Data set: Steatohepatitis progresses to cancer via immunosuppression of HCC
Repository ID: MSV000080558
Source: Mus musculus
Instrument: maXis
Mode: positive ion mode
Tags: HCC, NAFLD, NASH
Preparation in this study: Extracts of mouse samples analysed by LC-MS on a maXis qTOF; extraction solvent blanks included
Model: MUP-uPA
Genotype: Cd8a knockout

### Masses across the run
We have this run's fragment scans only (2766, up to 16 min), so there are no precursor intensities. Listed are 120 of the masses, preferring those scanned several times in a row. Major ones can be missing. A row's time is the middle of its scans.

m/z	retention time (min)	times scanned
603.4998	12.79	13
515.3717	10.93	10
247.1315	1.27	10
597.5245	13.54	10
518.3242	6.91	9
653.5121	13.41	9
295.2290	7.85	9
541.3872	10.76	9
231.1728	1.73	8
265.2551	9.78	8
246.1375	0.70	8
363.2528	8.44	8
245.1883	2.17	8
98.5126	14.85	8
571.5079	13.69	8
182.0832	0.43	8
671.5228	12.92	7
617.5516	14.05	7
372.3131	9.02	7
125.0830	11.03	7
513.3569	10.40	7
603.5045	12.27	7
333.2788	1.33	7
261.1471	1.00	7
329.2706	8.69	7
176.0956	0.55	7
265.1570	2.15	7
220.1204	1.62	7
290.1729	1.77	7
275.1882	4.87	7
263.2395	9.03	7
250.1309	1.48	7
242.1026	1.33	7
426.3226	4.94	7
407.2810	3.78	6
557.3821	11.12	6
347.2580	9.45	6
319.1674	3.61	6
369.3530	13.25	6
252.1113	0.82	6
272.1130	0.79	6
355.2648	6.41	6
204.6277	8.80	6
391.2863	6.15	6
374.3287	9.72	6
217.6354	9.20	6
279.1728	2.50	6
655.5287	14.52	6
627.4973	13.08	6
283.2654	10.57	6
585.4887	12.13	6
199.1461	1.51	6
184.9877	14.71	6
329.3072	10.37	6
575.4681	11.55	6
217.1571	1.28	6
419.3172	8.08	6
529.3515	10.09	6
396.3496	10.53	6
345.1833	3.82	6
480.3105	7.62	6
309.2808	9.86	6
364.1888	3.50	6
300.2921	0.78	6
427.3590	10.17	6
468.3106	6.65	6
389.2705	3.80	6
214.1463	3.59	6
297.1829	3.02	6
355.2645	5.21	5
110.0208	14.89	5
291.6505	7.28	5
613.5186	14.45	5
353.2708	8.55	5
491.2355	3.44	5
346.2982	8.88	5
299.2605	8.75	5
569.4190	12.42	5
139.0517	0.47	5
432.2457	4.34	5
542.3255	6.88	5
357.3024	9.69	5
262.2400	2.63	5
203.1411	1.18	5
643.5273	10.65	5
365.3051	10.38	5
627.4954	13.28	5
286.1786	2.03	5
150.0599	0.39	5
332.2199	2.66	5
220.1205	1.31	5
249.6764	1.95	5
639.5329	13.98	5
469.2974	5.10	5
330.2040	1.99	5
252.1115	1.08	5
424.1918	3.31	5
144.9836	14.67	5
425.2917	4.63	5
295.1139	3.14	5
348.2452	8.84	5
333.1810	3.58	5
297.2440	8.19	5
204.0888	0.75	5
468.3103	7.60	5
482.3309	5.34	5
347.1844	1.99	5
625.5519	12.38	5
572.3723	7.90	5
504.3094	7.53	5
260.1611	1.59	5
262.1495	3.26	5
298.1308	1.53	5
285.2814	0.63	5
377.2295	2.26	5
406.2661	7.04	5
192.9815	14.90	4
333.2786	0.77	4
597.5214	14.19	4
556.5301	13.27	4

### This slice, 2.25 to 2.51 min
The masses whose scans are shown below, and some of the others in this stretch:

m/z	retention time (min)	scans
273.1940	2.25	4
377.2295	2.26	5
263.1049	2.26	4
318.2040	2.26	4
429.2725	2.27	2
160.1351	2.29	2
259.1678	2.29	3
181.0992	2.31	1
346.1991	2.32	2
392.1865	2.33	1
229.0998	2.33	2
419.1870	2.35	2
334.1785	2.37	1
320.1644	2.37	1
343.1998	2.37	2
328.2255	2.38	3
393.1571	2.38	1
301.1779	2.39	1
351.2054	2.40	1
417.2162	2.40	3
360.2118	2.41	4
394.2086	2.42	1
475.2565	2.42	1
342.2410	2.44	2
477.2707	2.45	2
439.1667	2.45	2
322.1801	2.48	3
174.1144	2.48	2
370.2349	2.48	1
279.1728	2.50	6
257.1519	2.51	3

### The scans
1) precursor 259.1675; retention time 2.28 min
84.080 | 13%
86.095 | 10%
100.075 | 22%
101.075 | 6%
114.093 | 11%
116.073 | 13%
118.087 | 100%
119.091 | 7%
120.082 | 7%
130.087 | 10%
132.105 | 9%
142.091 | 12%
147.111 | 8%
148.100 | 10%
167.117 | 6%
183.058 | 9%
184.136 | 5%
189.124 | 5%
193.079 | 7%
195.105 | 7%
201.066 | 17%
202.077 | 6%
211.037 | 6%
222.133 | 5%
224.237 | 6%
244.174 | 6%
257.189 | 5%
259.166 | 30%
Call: Ion formula probably C12H23N2O4+. This scan alone may not settle the call.
Peaks:
  259.166 = C12H23N2O4+ (precursor)
  195.105 = C11H15O3+
  189.124 = C8H17N2O3+ loss of C4H6O
  184.136 = C10H18NO2+ loss of C2H5NO2
  148.100 = C6H14NO3+ loss of C6H9NO
  132.105 = C6H14NO2+ loss of C6H9NO2
  130.087 = C6H12NO2+ loss of C6H11NO2
  120.082 = C8H10N+
  118.087 = C5H12NO2+ loss of C7H11NO2
  116.073 = C5H10NO2+ loss of C7H13NO2
  114.093 = C6H12NO+ loss of C6H11NO3
  100.075 = C5H10NO+ loss of C7H13NO3
  84.080 = C5H10N+ loss of C7H13NO4

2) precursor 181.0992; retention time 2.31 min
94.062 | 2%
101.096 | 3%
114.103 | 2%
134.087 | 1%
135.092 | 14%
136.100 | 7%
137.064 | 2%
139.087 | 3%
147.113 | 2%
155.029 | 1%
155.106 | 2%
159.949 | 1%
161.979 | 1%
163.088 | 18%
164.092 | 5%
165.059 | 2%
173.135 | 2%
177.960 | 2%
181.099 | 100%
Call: Composition C9H13N2O2+; not identified further. This scan alone may not settle the call.
Peaks:
  181.099 = C9H13N2O2+ (precursor)
  163.088 = C9H11N2O+ loss of H2O
  139.087 = C7H11N2O+ loss of C2H2O
  135.092 = C8H11N2+ loss of CH2O2

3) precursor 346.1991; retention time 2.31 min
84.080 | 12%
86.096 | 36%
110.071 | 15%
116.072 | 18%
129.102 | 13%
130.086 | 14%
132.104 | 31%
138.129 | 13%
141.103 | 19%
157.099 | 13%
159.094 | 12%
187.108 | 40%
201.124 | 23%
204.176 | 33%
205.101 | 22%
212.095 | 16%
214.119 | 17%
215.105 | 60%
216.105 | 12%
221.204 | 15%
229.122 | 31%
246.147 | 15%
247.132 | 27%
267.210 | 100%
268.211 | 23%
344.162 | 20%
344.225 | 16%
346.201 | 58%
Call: Ion formula probably C15H28N3O6+. This scan alone may not settle the call.
Chance of each structure for C15H27N3O6 [M+H]+:
  Leu-Asp-Val, CC(C)CC(N)C(=O)NC(CC(=O)O)C(=O)NC(C(=O)O)C(C)C (0.11)
  Ile-Asp-Val, CCC(C)C(N)C(=O)NC(CC(=O)O)C(=O)NC(C(=O)O)C(C)C (0.06)
  Asp-Ile-Val, CCC(C)C(NC(=O)C(N)CC(=O)O)C(=O)NC(C(=O)O)C(C)C (0.04)
  Val-Asp-Ile, CCC(C)C(NC(=O)C(CC(=O)O)NC(=O)C(N)C(C)C)C(=O)O (0.04)
  Asp-Leu-Val, CC(C)CC(NC(=O)C(N)CC(=O)O)C(=O)NC(C(=O)O)C(C)C (0.04)
  not listed (0.71)
Peaks:
  346.201 = C15H28N3O6+ (precursor)
  247.132 = C10H19N2O5+ loss of C5H9NO
  246.147 = C10H20N3O4+ loss of C5H8O2
  229.122 = C10H17N2O4+ loss of C5H11NO2
  221.204 = C14H25N2+ loss of CH3NO6
  215.105 = C9H15N2O4+ loss of C6H13NO2
  214.119 = C9H16N3O3+ loss of C6H12O3
  212.095 = C10H14NO4+ loss of C5H14N2O2
  204.176 = C14H22N+ loss of CH6N2O6
  201.124 = C9H17N2O3+ loss of C6H11NO3
  187.108 = C8H15N2O3+ loss of C7H13NO3
  159.094 = C10H11N2+
  157.099 = C7H13N2O2+ loss of C8H15NO4
  141.103 = C7H13N2O+
  138.129 = C9H16N+
  132.104 = C6H14NO2+
  130.086 = C6H12NO2+
  129.102 = C6H13N2O+
  116.072 = C5H10NO2+
  110.071 = C5H8N3+
  86.096 = C5H12N+
  84.080 = C5H10N+

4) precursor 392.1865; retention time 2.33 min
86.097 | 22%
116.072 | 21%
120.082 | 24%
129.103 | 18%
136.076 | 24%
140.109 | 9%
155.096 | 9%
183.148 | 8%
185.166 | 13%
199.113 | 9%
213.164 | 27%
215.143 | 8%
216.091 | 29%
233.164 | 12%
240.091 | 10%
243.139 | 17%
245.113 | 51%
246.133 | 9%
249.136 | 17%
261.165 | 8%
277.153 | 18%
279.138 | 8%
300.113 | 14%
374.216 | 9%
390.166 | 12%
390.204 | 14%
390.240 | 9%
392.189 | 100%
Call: By mass alone: 116.072 C5H10NO2+, 86.097 C5H12N+. Commonly read as 86.097 (leucine or isoleucine immonium), though other structures fit. Ranked ion formulas (unconfirmed): C19H26N3O6+ 0.11.

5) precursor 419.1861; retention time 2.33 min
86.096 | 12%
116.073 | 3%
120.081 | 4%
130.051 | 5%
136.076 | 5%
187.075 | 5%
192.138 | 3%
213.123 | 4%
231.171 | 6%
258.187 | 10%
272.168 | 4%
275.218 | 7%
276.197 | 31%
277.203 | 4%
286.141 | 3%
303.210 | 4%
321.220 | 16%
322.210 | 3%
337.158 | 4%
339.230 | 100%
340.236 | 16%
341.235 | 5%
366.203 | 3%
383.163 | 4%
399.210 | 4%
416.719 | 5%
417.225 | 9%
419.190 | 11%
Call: Mass differences fit SO3 to 339.230. By mass alone: 86.096 C5H12N+.

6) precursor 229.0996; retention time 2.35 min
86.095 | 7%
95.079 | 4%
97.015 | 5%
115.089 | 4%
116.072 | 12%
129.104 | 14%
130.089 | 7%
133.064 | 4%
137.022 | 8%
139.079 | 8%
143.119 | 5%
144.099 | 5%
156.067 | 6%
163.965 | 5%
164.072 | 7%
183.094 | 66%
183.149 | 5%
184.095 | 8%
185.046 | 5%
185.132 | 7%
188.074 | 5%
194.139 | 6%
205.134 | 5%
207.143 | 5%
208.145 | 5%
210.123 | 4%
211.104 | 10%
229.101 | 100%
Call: Composition C13H13N2O2+; not identified further. This scan alone may not settle the call.

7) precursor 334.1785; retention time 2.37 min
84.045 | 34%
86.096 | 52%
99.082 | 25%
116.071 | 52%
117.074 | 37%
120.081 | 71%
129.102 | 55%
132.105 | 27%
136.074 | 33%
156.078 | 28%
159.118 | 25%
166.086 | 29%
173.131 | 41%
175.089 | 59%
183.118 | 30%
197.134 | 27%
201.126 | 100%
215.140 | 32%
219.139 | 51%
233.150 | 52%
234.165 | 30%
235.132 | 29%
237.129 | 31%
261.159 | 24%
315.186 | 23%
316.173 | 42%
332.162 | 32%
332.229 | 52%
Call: [M+H]+ of C17H23N3O4; a weak lead is Ala-Pro-Phe, CC(N)C(=O)N1CCCC1C(=O)NC(Cc1ccccc1)C(=O)O or something close to it. This scan alone may not settle the call.
Peaks:
  261.159 = C15H21N2O2+ loss of C2H3NO2
  219.139 = C14H19O2+ loss of C3H5N3O2
  215.140 = C10H19N2O3+ loss of C7H5NO
  201.126 = C9H17N2O3+ loss of C8H7NO
  197.134 = C15H17+ loss of C2H7N3O4
  183.118 = C14H15+ loss of C3H9N3O4
  175.089 = C10H11N2O+ loss of C7H13NO3
  173.131 = C8H17N2O2+ loss of C9H7NO2
  166.086 = C9H12NO2+ loss of C8H12N2O2
  159.118 = C12H15+ loss of C5H9N3O4
  156.078 = C6H10N3O2+ loss of C11H14O2
  129.102 = C6H13N2O+
  120.081 = C8H10N+
  116.071 = C5H10NO2+
  99.082 = C6H11O+
  86.096 = C5H12N+
  84.045 = C4H6NO+

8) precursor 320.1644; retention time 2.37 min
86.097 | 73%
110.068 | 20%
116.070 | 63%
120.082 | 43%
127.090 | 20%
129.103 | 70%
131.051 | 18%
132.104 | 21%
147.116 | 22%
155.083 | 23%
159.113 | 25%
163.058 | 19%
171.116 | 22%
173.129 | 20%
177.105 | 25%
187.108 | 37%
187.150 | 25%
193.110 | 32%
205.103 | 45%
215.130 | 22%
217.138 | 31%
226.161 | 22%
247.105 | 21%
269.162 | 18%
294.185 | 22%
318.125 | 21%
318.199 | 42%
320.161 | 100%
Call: Likely formula C16H21N3O4 ([M+H]+, ion C16H22N3O4+). This scan alone may not settle the call.
Chance of each structure for C16H21N3O4 [M+H]+:
  Gly-Phe-Pro, NCC(=O)NC(Cc1ccccc1)C(=O)N1CCCC1C(=O)O (0.07)
  Gly-Pro-Phe, NCC(=O)N1CCCC1C(=O)NC(Cc1ccccc1)C(=O)O (0.07)
  not listed (0.86)
Peaks:
  320.161 = C16H22N3O4+ (precursor)
  215.130 = C11H19O4+ loss of C5H3N3
  187.150 = C14H19+ loss of C2H3N3O4
  187.108 = C8H15N2O3+ loss of C8H7NO
  177.105 = C10H13N2O+ loss of C6H9NO3
  173.129 = C8H17N2O2+ loss of C8H5NO2
  171.116 = C8H15N2O2+ loss of C8H7NO2
  159.113 = C7H15N2O2+ loss of C9H7NO2
  155.083 = C7H11N2O2+ loss of C9H11NO2
  147.116 = C11H15+ loss of C5H7N3O4
  132.104 = C6H14NO2+ loss of C10H8N2O2
  131.051 = C9H7O+ loss of C7H15N3O3
  129.103 = C6H13N2O+ loss of C10H9NO3
  120.082 = C8H10N+
  116.070 = C5H10NO2+
  86.097 = C5H12N+

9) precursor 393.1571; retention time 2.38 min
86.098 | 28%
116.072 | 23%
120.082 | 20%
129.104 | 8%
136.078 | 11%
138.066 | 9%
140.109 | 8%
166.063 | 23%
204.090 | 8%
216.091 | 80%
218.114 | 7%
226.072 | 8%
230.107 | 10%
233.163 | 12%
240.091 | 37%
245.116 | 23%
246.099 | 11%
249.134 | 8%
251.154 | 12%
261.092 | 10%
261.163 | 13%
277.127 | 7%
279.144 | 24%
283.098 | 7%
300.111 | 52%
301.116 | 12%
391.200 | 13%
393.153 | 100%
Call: Ion formula probably C16H21N6O6+. This scan alone may not settle the call.
Chance of each structure for C16H20N6O6 [M+H]+:
  COC(=O)NC(C(=O)OC)C(O)Cc1c(C)nc2n(C)c3nc[nH]c3c(=O)n12 (0.26)
  not listed (0.74)
Peaks:
  393.153 = C16H21N6O6+ (precursor)
  300.111 = C14H14N5O3+ loss of C2H7NO3
  283.098 = C13H11N6O2+
  277.127 = C8H17N6O5+ loss of C8H4O
  251.154 = C12H19N4O2+ loss of C4H2N2O4
  218.114 = C8H16N3O4+ loss of C8H5N3O2
  166.063 = C7H8N3O2+
  140.109 = C8H14NO+
  138.066 = C6H8N3O+
  136.078 = C8H10NO+
  129.104 = C6H13N2O+
  120.082 = C8H10N+
  116.072 = C5H10NO2+
  86.098 = C5H12N+

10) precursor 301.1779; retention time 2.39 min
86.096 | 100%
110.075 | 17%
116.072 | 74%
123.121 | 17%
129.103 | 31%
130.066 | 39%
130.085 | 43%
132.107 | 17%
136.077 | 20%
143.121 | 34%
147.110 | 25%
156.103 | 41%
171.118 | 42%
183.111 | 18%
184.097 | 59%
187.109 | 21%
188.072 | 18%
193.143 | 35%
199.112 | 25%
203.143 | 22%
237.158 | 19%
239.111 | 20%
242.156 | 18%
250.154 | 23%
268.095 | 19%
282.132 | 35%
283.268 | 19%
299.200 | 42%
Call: Ion formula probably C14H25N2O5+. This ion alone may not settle the call.
Peaks:
  193.143 = C9H21O4+ loss of C5H4N2O
  188.072 = C11H10NO2+
  187.109 = C8H15N2O3+ loss of C6H10O2
  184.097 = C9H14NO3+ loss of C5H11NO2
  171.118 = C13H15+
  156.103 = C8H14NO2+ loss of C6H11NO3
  136.077 = C8H10NO+ loss of C6H15NO4
  130.066 = C9H8N+
  129.103 = C6H13N2O+ loss of C8H12O4
  116.072 = C5H10NO2+ loss of C9H15NO3
  86.096 = C5H12N+

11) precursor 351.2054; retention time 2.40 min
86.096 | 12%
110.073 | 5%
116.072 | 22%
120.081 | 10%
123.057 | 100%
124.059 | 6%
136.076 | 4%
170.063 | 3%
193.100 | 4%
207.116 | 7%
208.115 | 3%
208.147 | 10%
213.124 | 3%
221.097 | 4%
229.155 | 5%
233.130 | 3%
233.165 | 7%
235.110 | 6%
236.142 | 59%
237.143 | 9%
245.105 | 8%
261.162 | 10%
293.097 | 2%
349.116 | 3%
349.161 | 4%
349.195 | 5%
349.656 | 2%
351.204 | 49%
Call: Ion formula probably C17H27N4O4+.
Peaks:
  351.204 = C17H27N4O4+ (precursor)
  261.162 = C15H21N2O2+ loss of C2H6N2O2
  236.142 = C12H18N3O2+ loss of C5H9NO2
  235.110 = C12H15N2O3+ loss of C5H12N2O
  229.155 = C11H21N2O3+ loss of C6H6N2O
  208.147 = C11H18N3O+ loss of C6H9NO3
  207.116 = C11H15N2O2+ loss of C6H12N2O2
  136.076 = C8H10NO+
  123.057 = C6H7N2O+
  120.081 = C8H10N+
  116.072 = C5H10NO2+
  110.073 = C5H8N3+
  86.096 = C5H12N+

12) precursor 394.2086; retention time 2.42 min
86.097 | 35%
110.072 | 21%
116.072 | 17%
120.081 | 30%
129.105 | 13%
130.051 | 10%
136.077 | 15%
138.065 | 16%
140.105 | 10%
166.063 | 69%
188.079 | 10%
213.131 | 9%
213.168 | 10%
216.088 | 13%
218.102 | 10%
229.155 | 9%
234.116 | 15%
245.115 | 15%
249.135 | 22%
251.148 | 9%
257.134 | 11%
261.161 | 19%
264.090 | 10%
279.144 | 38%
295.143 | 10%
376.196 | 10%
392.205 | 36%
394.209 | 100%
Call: Ion formula probably C18H28N5O5+. This scan alone may not settle the call.
Peaks:
  295.143 = C13H19N4O4+ loss of C5H9NO
  264.090 = C13H14NO5+ loss of C5H14N4
  261.161 = C15H21N2O2+ loss of C3H7N3O3
  249.135 = C12H17N4O2+ loss of C6H11NO3
  245.115 = C10H17N2O5+ loss of C8H11N3
  229.155 = C11H21N2O3+ loss of C7H7N3O2
  213.131 = C15H17O+ loss of C3H11N5O4
  188.079 = C5H10N5O3+
  166.063 = C7H8N3O2+
  138.065 = C6H8N3O+
  136.077 = C8H10NO+
  130.051 = C5H8NO3+
  129.105 = C6H13N2O+
  120.081 = C8H10N+
  116.072 = C5H10NO2+
  110.072 = C5H8N3+
  86.097 = C5H12N+

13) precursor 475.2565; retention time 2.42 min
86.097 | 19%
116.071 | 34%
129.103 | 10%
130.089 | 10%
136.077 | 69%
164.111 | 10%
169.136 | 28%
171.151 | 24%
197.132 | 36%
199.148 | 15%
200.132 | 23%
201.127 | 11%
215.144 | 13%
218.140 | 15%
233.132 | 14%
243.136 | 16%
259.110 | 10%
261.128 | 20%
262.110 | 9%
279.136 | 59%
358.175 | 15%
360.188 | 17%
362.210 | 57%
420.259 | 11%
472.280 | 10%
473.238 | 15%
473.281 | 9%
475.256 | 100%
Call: Likely formula C24H34N4O6 ([M+H]+, ion C24H35N4O6+). This scan alone may not settle the call.
Chance of each structure for C24H34N4O6 [M+H]+:
  CC(C)C(N)C(=O)N1CCCC1C(=O)NC(Cc1ccc(O)cc1)C(=O)N1CCCC1C(=O)O (in silico) (0.07)
  CC(C)C(NC(=O)C1CCCN1C(=O)C(N)Cc1ccc(O)cc1)C(=O)N1CCCC1C(=O)O (in silico) (0.03)
  CC(C)C(NC(=O)C1CCCN1)C(=O)NC(Cc1ccc(O)cc1)C(=O)N1CCCC1C(=O)O (in silico) (0.03)
  not listed (0.87)
Peaks:
  475.256 = C24H35N4O6+ (precursor)
  362.210 = C19H28N3O4+ loss of C5H7NO2
  358.175 = C19H24N3O4+ loss of C5H11NO2
  279.136 = C14H19N2O4+ loss of C10H16N2O2
  262.110 = C14H16NO4+
  259.110 = C14H15N2O3+
  243.136 = C11H19N2O4+
  218.140 = C10H20NO4+
  215.144 = C15H19O+
  171.151 = C9H19N2O+
  169.136 = C9H17N2O+
  136.077 = C8H10NO+
  129.103 = C6H13N2O+
  116.071 = C5H10NO2+
  86.097 = C5H12N+

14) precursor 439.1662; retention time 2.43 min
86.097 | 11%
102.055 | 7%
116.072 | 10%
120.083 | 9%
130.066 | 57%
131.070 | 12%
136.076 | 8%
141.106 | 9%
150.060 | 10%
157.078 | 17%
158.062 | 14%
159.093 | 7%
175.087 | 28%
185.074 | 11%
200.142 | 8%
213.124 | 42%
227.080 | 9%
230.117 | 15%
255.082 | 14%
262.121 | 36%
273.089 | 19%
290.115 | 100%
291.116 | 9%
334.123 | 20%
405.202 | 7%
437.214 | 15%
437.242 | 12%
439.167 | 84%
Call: Likely formula C19H26N4O6S ([M+H]+, ion C19H27N4O6S+). This scan alone may not settle the call.
Peaks:
  439.167 = C19H27N4O6S+ (precursor)
  290.115 = C14H16N3O4+ loss of C5H11NO2S
  255.082 = C11H15N2O3S+ loss of C8H12N2O3
  213.124 = C10H17N2O3+
  200.142 = C9H18N3O2+
  175.087 = C10H11N2O+
  159.093 = C10H11N2+
  158.062 = C10H8NO+
  157.078 = C10H9N2+
  150.060 = C5H12NO2S+
  136.076 = C8H10NO+
  130.066 = C9H8N+
  120.083 = C8H10N+
  116.072 = C5H10NO2+
  102.055 = C4H8NO2+
  86.097 = C5H12N+

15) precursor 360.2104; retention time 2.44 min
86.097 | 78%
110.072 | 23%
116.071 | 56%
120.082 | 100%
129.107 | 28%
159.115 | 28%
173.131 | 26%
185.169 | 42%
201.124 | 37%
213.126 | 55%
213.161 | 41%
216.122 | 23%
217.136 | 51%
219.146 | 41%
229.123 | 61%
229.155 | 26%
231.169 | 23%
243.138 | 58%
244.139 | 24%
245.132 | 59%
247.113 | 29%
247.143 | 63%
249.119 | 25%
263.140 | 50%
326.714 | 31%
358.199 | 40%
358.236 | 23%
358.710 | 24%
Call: Likely formula C16H29N3O6 ([M+H]+, ion C16H30N3O6+). This scan alone may not settle the call.
Peaks:
  263.140 = C14H19N2O3+
  245.132 = C14H17N2O2+
  243.138 = C11H19N2O4+ loss of C5H11NO2
  229.155 = C11H21N2O3+ loss of C5H9NO3
  217.136 = C13H17N2O+
  216.122 = C10H18NO4+ loss of C6H12N2O2
  213.161 = C11H21N2O2+ loss of C5H9NO4
  213.126 = C10H17N2O3+ loss of C6H13NO3
  201.124 = C9H17N2O3+ loss of C7H13NO3
  173.131 = C8H17N2O2+ loss of C8H13NO4
  159.115 = C7H15N2O2+
  120.082 = C8H10N+
  116.071 = C5H10NO2+
  110.072 = C5H8N3+
  86.097 = C5H12N+

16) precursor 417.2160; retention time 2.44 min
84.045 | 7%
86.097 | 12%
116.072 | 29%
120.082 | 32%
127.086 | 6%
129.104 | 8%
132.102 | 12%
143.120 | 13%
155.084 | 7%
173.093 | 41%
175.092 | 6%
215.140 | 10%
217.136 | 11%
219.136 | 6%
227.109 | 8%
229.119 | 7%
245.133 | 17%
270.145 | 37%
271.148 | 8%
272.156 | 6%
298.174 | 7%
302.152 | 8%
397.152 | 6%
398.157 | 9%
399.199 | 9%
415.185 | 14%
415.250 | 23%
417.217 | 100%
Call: Ion formula probably C21H29N4O5+.
Chance of each structure for C21H28N4O5 [M+H]+:
  NC(Cc1ccccc1)C(=O)N1CCCC1C(=O)NCC(=O)N1CCCC1C(=O)O (0.21)
  O=C(O)CNC(=O)C1CCCN1C(=O)C(Cc1ccccc1)NC(=O)C1CCCN1 (0.09)
  O=C(NC(Cc1ccccc1)C(=O)NCC(=O)N1CCCC1C(=O)O)C1CCCN1 (in silico) (0.03)
  not listed (0.67)
Peaks:
  417.217 = C21H29N4O5+ (precursor)
  302.152 = C16H20N3O3+ loss of C5H9NO2
  270.145 = C12H20N3O4+ loss of C9H9NO
  229.119 = C10H17N2O4+ loss of C11H12N2O
  227.109 = C15H15O2+ loss of C6H14N4O3
  219.136 = C9H19N2O4+ loss of C12H10N2O
  217.136 = C13H17N2O+
  215.140 = C10H19N2O3+
  173.093 = C7H13N2O3+
  155.084 = C7H11N2O2+
  143.120 = C7H15N2O+
  129.104 = C6H13N2O+
  127.086 = C6H11N2O+
  120.082 = C8H10N+
  116.072 = C5H10NO2+
  86.097 = C5H12N+
  84.045 = C4H6NO+

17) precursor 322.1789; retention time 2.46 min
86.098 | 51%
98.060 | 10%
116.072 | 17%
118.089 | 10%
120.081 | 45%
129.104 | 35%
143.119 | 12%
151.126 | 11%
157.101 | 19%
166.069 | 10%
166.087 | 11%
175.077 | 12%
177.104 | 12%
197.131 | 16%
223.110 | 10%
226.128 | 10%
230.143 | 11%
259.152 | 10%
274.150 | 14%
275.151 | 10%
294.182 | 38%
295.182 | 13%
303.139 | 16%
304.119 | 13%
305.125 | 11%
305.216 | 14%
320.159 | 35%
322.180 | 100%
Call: Ion formula probably C16H24N3O4+. This scan alone may not settle the call.
Peaks:
  322.180 = C16H24N3O4+ (precursor)
  294.182 = C15H24N3O3+ loss of CO
  223.110 = C11H15N2O3+ loss of C5H9NO
  197.131 = C10H17N2O2+ loss of C6H7NO2
  177.104 = C10H13N2O+ loss of C6H11NO3
  175.077 = C11H11O2+ loss of C5H13N3O2
  166.087 = C9H12NO2+ loss of C7H12N2O2
  157.101 = C12H13+ loss of C4H11N3O4
  151.126 = C9H15N2+ loss of C7H9NO4
  143.119 = C7H15N2O+ loss of C9H9NO3
  129.104 = C6H13N2O+ loss of C10H11NO3
  120.081 = C8H10N+
  116.072 = C5H10NO2+
  98.060 = C5H8NO+
  86.098 = C5H12N+

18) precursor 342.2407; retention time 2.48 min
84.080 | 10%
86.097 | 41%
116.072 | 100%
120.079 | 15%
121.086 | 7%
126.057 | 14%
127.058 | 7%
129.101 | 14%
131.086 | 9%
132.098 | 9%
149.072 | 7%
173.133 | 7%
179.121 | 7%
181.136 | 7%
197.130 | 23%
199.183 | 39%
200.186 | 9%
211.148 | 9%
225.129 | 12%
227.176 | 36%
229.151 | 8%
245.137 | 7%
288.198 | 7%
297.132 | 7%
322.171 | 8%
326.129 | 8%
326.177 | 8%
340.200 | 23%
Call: Ion formula probably C17H32N3O4+.
Chance of each structure for C17H31N3O4 [M+H]+:
  Leu-Leu-Pro, CC(C)CC(N)C(=O)NC(CC(C)C)C(=O)N1CCCC1C(=O)O (0.21)
  Ile-Leu-Pro, CCC(C)C(N)C(=O)NC(CC(C)C)C(=O)N1CCCC1C(=O)O (0.12)
  Ile-Ile-Pro, CCC(C)C(N)C(=O)NC(C(=O)N1CCCC1C(=O)O)C(C)CC (0.12)
  Leu-Ile-Pro, CCC(C)C(NC(=O)C(N)CC(C)C)C(=O)N1CCCC1C(=O)O (0.09)
  not listed (0.46)
Peaks:
  227.176 = C12H23N2O2+ loss of C5H9NO2
  211.148 = C16H19+
  199.183 = C11H23N2O+ loss of C6H9NO3
  197.130 = C10H17N2O2+ loss of C7H15NO2
  181.136 = C10H17N2O+ loss of C7H15NO3
  179.121 = C10H15N2O+ loss of C7H17NO3
  173.133 = C13H17+
  149.072 = C8H9N2O+
  131.086 = C10H11+
  129.101 = C6H13N2O+
  126.057 = C6H8NO2+
  121.086 = C5H13O3+
  116.072 = C5H10NO2+
  86.097 = C5H12N+
  84.080 = C5H10N+

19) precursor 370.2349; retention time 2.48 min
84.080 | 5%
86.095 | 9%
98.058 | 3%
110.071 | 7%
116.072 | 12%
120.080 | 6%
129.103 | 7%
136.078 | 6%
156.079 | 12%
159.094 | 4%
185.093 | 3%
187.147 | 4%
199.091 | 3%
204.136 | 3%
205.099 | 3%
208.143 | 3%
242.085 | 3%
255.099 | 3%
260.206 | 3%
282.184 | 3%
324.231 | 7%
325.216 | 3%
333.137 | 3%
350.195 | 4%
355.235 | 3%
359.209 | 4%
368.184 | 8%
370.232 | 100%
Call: Ion formula probably C18H32N3O5+.
Peaks:
  370.232 = C18H32N3O5+ (precursor)
  325.216 = C17H29N2O4+ loss of CH3NO
  324.231 = C17H30N3O3+ loss of CH2O2
  282.184 = C14H24N3O3+ loss of C4H8O2
  255.099 = C11H15N2O5+ loss of C7H17N
  204.136 = C8H18N3O3+ loss of C10H14O2
  185.093 = C8H13N2O3+ loss of C10H19NO2
  159.094 = C10H11N2+
  156.079 = C6H10N3O2+
  136.078 = C8H10NO+
  129.103 = C6H13N2O+
  120.080 = C8H10N+
  116.072 = C5H10NO2+
  110.071 = C5H8N3+
  84.080 = C5H10N+

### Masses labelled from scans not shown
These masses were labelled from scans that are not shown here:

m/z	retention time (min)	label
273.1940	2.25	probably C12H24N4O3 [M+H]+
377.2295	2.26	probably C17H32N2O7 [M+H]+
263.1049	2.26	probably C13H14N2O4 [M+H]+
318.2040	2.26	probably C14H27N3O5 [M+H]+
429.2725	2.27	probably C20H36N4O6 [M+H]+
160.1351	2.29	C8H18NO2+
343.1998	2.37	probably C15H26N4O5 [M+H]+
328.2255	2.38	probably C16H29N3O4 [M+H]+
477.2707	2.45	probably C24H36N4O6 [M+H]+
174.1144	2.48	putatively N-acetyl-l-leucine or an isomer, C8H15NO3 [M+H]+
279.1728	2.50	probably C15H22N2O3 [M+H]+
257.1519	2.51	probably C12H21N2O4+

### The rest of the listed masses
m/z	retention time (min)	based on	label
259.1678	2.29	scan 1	tentatively C12H23N2O4+
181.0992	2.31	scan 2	probably C9H13N2O2+
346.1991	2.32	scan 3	tentatively C15H28N3O6+
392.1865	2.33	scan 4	unknown
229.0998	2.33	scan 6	probably C13H13N2O2+
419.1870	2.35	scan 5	unknown
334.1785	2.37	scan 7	tentatively Ala-Pro-Phe or an isomer, C17H23N3O4 [M+H]+
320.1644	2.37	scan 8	probably C16H21N3O4 [M+H]+
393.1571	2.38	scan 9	tentatively C16H21N6O6+
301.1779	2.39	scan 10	tentatively C14H25N2O5+
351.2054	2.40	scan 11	tentatively C17H27N4O4+
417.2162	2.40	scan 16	tentatively C21H29N4O5+
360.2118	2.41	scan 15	probably C16H29N3O6 [M+H]+
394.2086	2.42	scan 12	tentatively C18H28N5O5+
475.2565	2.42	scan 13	probably C24H34N4O6 [M+H]+
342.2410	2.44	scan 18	tentatively C17H32N3O4+
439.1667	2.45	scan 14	probably C19H26N4O6S [M+H]+
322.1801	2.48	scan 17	tentatively C16H24N3O4+
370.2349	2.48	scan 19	tentatively C18H32N3O5+